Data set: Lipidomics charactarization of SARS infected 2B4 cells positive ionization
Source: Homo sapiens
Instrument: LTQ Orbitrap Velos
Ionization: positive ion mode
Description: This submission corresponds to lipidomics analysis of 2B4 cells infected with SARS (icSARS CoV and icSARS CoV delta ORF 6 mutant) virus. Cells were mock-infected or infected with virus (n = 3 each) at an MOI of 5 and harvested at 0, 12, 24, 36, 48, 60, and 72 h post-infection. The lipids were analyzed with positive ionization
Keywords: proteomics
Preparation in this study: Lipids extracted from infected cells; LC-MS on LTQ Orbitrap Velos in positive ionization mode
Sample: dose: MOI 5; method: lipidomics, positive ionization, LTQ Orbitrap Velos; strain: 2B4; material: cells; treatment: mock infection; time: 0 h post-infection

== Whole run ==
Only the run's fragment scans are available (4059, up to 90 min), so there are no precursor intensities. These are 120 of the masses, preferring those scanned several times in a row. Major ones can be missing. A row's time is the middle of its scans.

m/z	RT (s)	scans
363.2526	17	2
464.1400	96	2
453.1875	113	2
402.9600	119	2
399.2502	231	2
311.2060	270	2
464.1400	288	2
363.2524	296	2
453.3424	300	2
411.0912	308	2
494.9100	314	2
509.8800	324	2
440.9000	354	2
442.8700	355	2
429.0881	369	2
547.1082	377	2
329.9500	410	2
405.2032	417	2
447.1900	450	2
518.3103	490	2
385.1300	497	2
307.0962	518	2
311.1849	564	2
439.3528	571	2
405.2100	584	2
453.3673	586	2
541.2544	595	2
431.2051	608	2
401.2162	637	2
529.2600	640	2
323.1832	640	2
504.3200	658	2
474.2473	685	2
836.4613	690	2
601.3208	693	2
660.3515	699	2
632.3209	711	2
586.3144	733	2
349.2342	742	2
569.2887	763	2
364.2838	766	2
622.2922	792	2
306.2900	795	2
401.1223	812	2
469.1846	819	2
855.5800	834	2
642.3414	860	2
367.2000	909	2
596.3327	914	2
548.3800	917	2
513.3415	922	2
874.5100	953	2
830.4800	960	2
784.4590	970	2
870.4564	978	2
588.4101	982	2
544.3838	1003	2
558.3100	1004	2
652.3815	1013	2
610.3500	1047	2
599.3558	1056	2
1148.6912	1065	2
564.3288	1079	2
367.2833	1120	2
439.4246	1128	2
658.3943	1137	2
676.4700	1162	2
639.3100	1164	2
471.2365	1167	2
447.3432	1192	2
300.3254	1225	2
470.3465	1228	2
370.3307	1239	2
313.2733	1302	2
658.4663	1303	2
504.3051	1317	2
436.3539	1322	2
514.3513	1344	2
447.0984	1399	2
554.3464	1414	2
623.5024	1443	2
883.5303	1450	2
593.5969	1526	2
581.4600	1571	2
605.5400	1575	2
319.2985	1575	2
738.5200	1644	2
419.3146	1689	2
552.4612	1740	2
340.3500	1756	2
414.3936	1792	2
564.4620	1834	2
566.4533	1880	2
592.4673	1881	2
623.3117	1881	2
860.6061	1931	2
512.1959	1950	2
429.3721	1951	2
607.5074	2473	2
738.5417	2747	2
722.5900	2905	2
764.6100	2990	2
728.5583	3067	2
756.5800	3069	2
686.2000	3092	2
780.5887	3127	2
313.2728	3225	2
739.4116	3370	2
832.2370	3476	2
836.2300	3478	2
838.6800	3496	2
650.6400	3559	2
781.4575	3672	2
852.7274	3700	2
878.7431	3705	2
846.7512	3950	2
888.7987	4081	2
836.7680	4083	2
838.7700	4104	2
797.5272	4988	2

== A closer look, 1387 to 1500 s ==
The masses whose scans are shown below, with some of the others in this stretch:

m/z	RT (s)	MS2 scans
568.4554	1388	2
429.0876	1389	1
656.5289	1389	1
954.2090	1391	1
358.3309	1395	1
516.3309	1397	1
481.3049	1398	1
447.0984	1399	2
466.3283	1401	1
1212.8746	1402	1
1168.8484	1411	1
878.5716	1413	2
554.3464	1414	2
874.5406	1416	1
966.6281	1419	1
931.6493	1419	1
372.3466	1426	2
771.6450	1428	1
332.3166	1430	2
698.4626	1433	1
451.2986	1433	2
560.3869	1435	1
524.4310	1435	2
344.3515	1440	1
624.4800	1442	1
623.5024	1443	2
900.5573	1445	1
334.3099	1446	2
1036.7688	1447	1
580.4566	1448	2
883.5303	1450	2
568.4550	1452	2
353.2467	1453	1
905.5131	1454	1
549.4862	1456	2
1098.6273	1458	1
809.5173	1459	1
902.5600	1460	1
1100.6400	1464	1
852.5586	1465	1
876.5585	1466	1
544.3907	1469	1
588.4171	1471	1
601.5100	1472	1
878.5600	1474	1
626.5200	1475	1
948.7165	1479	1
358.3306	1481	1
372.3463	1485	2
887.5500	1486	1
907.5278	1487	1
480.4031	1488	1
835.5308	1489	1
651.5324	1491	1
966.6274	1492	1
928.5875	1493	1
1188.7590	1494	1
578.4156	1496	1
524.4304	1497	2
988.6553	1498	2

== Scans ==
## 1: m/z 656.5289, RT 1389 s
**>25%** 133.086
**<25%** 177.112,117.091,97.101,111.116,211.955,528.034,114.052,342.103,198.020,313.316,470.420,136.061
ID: Tentatively CCCCCCCCCCCCCCCCOCCOCCOCCOCCOCCOCCOCCOCCOCCO or a related isomer (C34H70O10, [M+NH4]+). Confidence 0.61. Class: Organooxygen compounds.
Fragment ions: 117.091 C6H13O2+ | 97.101 C7H13+

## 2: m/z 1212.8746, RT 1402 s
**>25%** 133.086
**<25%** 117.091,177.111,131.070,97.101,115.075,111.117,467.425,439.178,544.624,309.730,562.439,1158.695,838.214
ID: Ion C60H126NO22+, likely [M+NH4]+ of C60H122O22; structure open. Confidence 0.86.
Structure candidates for C60H122O22 [M+NH4]+, most likely first: CCCCCCCCCCCCCCCCCCOCCOCCOCCOCCOCCOCCOCCOCCOCCOCCOCCOCCOCCOCCOCCOCCOCCOCCOCCOCCOCCO: 0.49 | none of these: 0.51
Fragment ions: 467.425 C33H55O+ | 177.111 C8H17O4+ | 133.086 C6H13O3+ | 131.070 C6H11O3+ | 117.091 C6H13O2+ | 115.075 C6H11O2+ | 111.117 C8H15+ | 97.101 C7H13+

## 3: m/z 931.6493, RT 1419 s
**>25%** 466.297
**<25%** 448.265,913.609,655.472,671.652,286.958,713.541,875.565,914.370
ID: Tentative composition C46H97N2O12P2+. Another ion of the same compound would help confirm this.

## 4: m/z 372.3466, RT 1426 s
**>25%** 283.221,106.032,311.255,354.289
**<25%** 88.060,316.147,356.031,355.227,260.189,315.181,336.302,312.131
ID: Tentative composition C22H46NO3+. Some main peaks are unassigned, so the spectrum may be mixed.

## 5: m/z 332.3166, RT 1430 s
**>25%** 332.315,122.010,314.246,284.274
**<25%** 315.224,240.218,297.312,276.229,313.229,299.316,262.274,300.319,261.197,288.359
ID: Tentative composition C19H42NO3+. A better scan would help confirm this. Some main peaks are unassigned, so the spectrum may be mixed.

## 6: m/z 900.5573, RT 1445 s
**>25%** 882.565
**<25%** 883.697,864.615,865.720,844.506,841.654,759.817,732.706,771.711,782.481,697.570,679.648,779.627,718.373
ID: Tentative composition C47H83NO13P+. Another ion of the same compound would help confirm this. Some main peaks are unassigned, so the spectrum may be mixed.

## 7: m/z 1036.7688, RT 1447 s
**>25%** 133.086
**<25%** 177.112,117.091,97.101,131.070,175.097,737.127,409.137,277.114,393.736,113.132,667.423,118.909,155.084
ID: Ion C52H110NO18+, likely [M+NH4]+ of C52H106O18; structure open. Confidence 0.77.
Structure candidates for C52H106O18 [M+NH4]+, most likely first: CCCCCCCCCCCCCCCCCCOCCOCCOCCOCCOCCOCCOCCOCCOCCOCCOCCOCCOCCOCCOCCOCCOCCO: 0.48 | none of these: 0.52
Fragment ions: 177.112 C8H17O4+ | 133.086 C6H13O3+ | 131.070 C6H11O3+ | 117.091 C6H13O2+ | 97.101 C7H13+

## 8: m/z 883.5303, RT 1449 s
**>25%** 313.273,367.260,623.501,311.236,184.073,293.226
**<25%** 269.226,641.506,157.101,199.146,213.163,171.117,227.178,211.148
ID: Small ions: 171.117 C13H15+, 157.101 C12H13+.

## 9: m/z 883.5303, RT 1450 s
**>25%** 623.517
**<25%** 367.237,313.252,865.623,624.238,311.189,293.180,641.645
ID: Likely the lipid PI 38:6 (C47H79O13P, [M+H]+). A better scan would help confirm this. Confidence 0.90.
Fragment ions: 313.252 C22H33O+

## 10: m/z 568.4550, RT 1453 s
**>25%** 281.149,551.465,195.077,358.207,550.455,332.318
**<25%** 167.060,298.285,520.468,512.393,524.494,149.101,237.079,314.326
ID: Tentative composition C33H62NO6+. A better scan would help confirm this. Some main peaks are unassigned, so the spectrum may be mixed.

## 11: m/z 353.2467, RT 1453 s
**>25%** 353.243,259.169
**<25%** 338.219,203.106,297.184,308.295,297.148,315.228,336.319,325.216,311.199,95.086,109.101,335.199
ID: Neutral losses: C4H8 to 297.184. Formula candidates: C24H33O2+ 0.81. Assuming C24H33O2+: assigned product ions: 325.216 C22H29O2+, 311.199 C21H27O2+, 297.184 C20H25O2+, 259.169 C17H23O2+, 203.106 C13H15O2+, 109.101 C8H13+, 95.086 C7H11+.

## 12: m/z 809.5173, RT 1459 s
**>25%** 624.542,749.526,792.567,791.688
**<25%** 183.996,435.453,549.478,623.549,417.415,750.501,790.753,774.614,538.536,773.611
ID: Tentative composition C41H78O13P+. A better scan would help confirm this.

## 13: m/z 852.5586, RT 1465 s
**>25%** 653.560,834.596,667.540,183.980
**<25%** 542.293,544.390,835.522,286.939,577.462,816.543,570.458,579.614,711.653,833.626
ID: Tentative composition C43H83NO13P+. A better scan would help confirm this. Confidence 0.72.
Fragment ions: 667.540 C40H76O5P+ | 653.560 C40H78O4P+ | 577.462 C35H64NO3P+•

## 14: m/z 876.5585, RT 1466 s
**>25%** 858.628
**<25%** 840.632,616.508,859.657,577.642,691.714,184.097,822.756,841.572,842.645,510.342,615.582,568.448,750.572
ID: Tentative composition C45H83NO13P+. Some main peaks are unassigned, so the spectrum may be mixed.

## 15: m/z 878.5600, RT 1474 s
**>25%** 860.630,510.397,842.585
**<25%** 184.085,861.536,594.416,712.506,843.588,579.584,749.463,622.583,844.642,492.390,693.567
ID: Neutral losses: NH3 to 861.536, HCl to 842.585.

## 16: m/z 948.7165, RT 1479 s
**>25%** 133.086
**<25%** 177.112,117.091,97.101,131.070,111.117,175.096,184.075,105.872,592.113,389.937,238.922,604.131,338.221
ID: Tentatively CCCCCCCCCCCCCCCCCCOCCOCCOCCOCCOCCOCCOCCOCCOCCOCCOCCOCCOCCOCCOCCO or a related isomer (C48H98O16, [M+NH4]+). Confidence 0.61. Class: Organooxygen compounds.
Fragment ions: 177.112 C8H17O4+ | 133.086 C6H13O3+ | 131.070 C6H11O3+ | 117.091 C6H13O2+ | 111.117 C8H15+ | 97.101 C7H13+

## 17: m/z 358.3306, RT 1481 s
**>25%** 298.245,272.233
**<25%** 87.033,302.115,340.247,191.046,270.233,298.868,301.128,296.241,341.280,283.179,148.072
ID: Tentative composition C21H44NO3+. Some main peaks are unassigned, so the spectrum may be mixed.

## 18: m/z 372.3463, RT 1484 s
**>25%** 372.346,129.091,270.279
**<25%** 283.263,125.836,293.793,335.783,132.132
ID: Tentative composition C22H46NO3+. Confidence 0.88.
Fragment ions: 372.346 C22H46NO3+ (precursor) | 283.263 C18H35O2+ (C4H11NO lost) | 270.279 C17H36NO+ | 129.091 C7H13O2+

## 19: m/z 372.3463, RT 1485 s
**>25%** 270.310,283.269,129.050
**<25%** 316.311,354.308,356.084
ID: Tentative composition C22H46NO3+.

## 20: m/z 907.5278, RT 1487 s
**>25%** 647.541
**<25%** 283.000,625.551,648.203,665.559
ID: Likely the lipid PI 40:8 (C49H79O13P, [M+H]+). A better scan would help confirm this. Confidence 0.75.
Fragment ions: 647.541 C44H71O3+ | 283.000 C11H8O7P+

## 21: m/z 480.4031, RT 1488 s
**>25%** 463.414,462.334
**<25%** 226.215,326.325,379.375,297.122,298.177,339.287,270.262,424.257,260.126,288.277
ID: Tentative composition C29H54NO4+. A better scan would help confirm this. Some main peaks are unassigned, so the spectrum may be mixed.

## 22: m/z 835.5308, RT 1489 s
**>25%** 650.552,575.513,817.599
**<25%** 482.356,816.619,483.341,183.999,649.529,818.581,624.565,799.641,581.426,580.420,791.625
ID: Tentative composition C43H80O13P+. A better scan would help confirm this.

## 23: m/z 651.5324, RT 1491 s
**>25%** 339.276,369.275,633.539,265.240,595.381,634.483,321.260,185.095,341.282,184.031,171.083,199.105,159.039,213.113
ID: Tentative composition C43H71O4+. A better scan would help confirm this. Some main peaks are unassigned, so the spectrum may be mixed.

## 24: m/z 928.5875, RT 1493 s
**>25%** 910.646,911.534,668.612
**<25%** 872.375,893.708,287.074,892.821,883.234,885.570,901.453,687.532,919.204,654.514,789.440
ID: Tentative composition C49H87NO13P+. A better scan would help confirm this. Some main peaks are unassigned, so the spectrum may be mixed.

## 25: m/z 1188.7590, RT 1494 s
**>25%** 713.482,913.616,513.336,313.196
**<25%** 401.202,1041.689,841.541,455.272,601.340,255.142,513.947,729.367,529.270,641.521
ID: Tentative composition C63H106N5O16+. A better scan would help confirm this. Confidence 0.73.
Fragment ions: 313.196 C12H29N2O7+

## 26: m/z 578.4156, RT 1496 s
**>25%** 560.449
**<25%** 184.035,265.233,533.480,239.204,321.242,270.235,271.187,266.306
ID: Tentative composition C30H61NO7P+. A better scan would help confirm this. Some main peaks are unassigned, so the spectrum may be mixed.

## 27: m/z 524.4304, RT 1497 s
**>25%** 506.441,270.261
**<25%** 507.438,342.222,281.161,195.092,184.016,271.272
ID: Tentative composition C31H58NO5+. A better scan would help confirm this. Some main peaks are unassigned, so the spectrum may be mixed.

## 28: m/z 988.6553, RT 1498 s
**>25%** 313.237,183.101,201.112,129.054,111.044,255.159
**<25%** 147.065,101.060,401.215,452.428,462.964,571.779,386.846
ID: Tentative composition C52H94NO16+. Confidence 0.64.
Fragment ions: 401.215 C20H33O8+ | 313.237 C18H33O4+ | 255.159 C14H23O4+ | 201.112 C10H17O4+ | 183.101 C10H15O3+ | 147.065 C6H11O4+ | 129.054 C6H9O3+ | 111.044 C6H7O2+ | 101.060 C5H9O2+

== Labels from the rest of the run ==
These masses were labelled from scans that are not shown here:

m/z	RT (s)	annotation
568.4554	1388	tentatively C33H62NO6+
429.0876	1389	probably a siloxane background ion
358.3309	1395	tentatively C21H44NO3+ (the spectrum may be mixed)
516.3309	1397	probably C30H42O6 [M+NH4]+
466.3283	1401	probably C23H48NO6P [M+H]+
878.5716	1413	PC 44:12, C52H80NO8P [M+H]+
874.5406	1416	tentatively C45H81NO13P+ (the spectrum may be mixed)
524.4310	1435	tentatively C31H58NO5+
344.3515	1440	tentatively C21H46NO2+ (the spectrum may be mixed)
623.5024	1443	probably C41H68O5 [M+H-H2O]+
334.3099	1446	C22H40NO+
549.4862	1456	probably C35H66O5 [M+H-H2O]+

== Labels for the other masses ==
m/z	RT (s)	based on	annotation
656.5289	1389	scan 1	tentatively CCCCCCCCCCCCCCCCOCCOCCOCCOCCOCCOCCOCCOCCOCCO or an isomer, C34H70O10 [M+NH4]+, usually a lab contaminant
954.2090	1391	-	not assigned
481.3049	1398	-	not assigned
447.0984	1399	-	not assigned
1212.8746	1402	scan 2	probably C60H122O22 [M+NH4]+
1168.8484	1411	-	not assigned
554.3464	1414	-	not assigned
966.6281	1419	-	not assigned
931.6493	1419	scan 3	tentatively C46H97N2O12P2+
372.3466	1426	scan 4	tentatively C22H46NO3+ (the spectrum may be mixed)
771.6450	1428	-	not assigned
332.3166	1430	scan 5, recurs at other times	tentatively C19H42NO3+ (the spectrum may be mixed) (perhaps background, or a peak's tail)
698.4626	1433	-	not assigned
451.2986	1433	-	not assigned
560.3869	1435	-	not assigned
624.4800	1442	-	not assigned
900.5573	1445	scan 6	tentatively C47H83NO13P+ (the spectrum may be mixed)
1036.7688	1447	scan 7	probably C52H106O18 [M+NH4]+
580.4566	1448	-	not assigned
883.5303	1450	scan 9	likely PI 38:6, C47H79O13P [M+H]+
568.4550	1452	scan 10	tentatively C33H62NO6+ (the spectrum may be mixed)
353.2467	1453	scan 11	not assigned
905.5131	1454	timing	probably [M+Na]+ of the molecule that gives 883.5303 (likely PI 38:6)
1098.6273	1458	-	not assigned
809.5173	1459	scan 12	tentatively C41H78O13P+
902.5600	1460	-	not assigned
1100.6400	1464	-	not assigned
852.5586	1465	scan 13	tentatively C43H83NO13P+
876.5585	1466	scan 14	tentatively C45H83NO13P+ (the spectrum may be mixed)
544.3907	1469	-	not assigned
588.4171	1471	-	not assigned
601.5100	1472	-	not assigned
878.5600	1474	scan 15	not assigned
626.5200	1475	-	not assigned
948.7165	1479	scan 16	tentatively CCCCCCCCCCCCCCCCCCOCCOCCOCCOCCOCCOCCOCCOCCOCCOCCOCCOCCOCCOCCOCCO or an isomer, C48H98O16 [M+NH4]+, usually a lab contaminant
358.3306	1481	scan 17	tentatively C21H44NO3+ (the spectrum may be mixed)
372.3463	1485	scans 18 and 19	tentatively C22H46NO3+
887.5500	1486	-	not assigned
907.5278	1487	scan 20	likely PI 40:8, C49H79O13P [M+H]+
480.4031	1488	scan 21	tentatively C29H54NO4+ (the spectrum may be mixed)
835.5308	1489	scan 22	tentatively C43H80O13P+
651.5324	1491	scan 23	tentatively C43H71O4+ (the spectrum may be mixed)
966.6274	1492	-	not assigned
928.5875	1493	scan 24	tentatively C49H87NO13P+ (the spectrum may be mixed)
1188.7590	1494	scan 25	tentatively C63H106N5O16+
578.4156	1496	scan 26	tentatively C30H61NO7P+ (the spectrum may be mixed)
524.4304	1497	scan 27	tentatively C31H58NO5+ (the spectrum may be mixed)
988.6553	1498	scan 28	tentatively C52H94NO16+

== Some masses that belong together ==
- At 1450 s, 2 masses probably come from one molecule, likely PI 38:6 (C47H79O13P): 883.5303 [M+H]+ and 905.5131 [M+Na]+.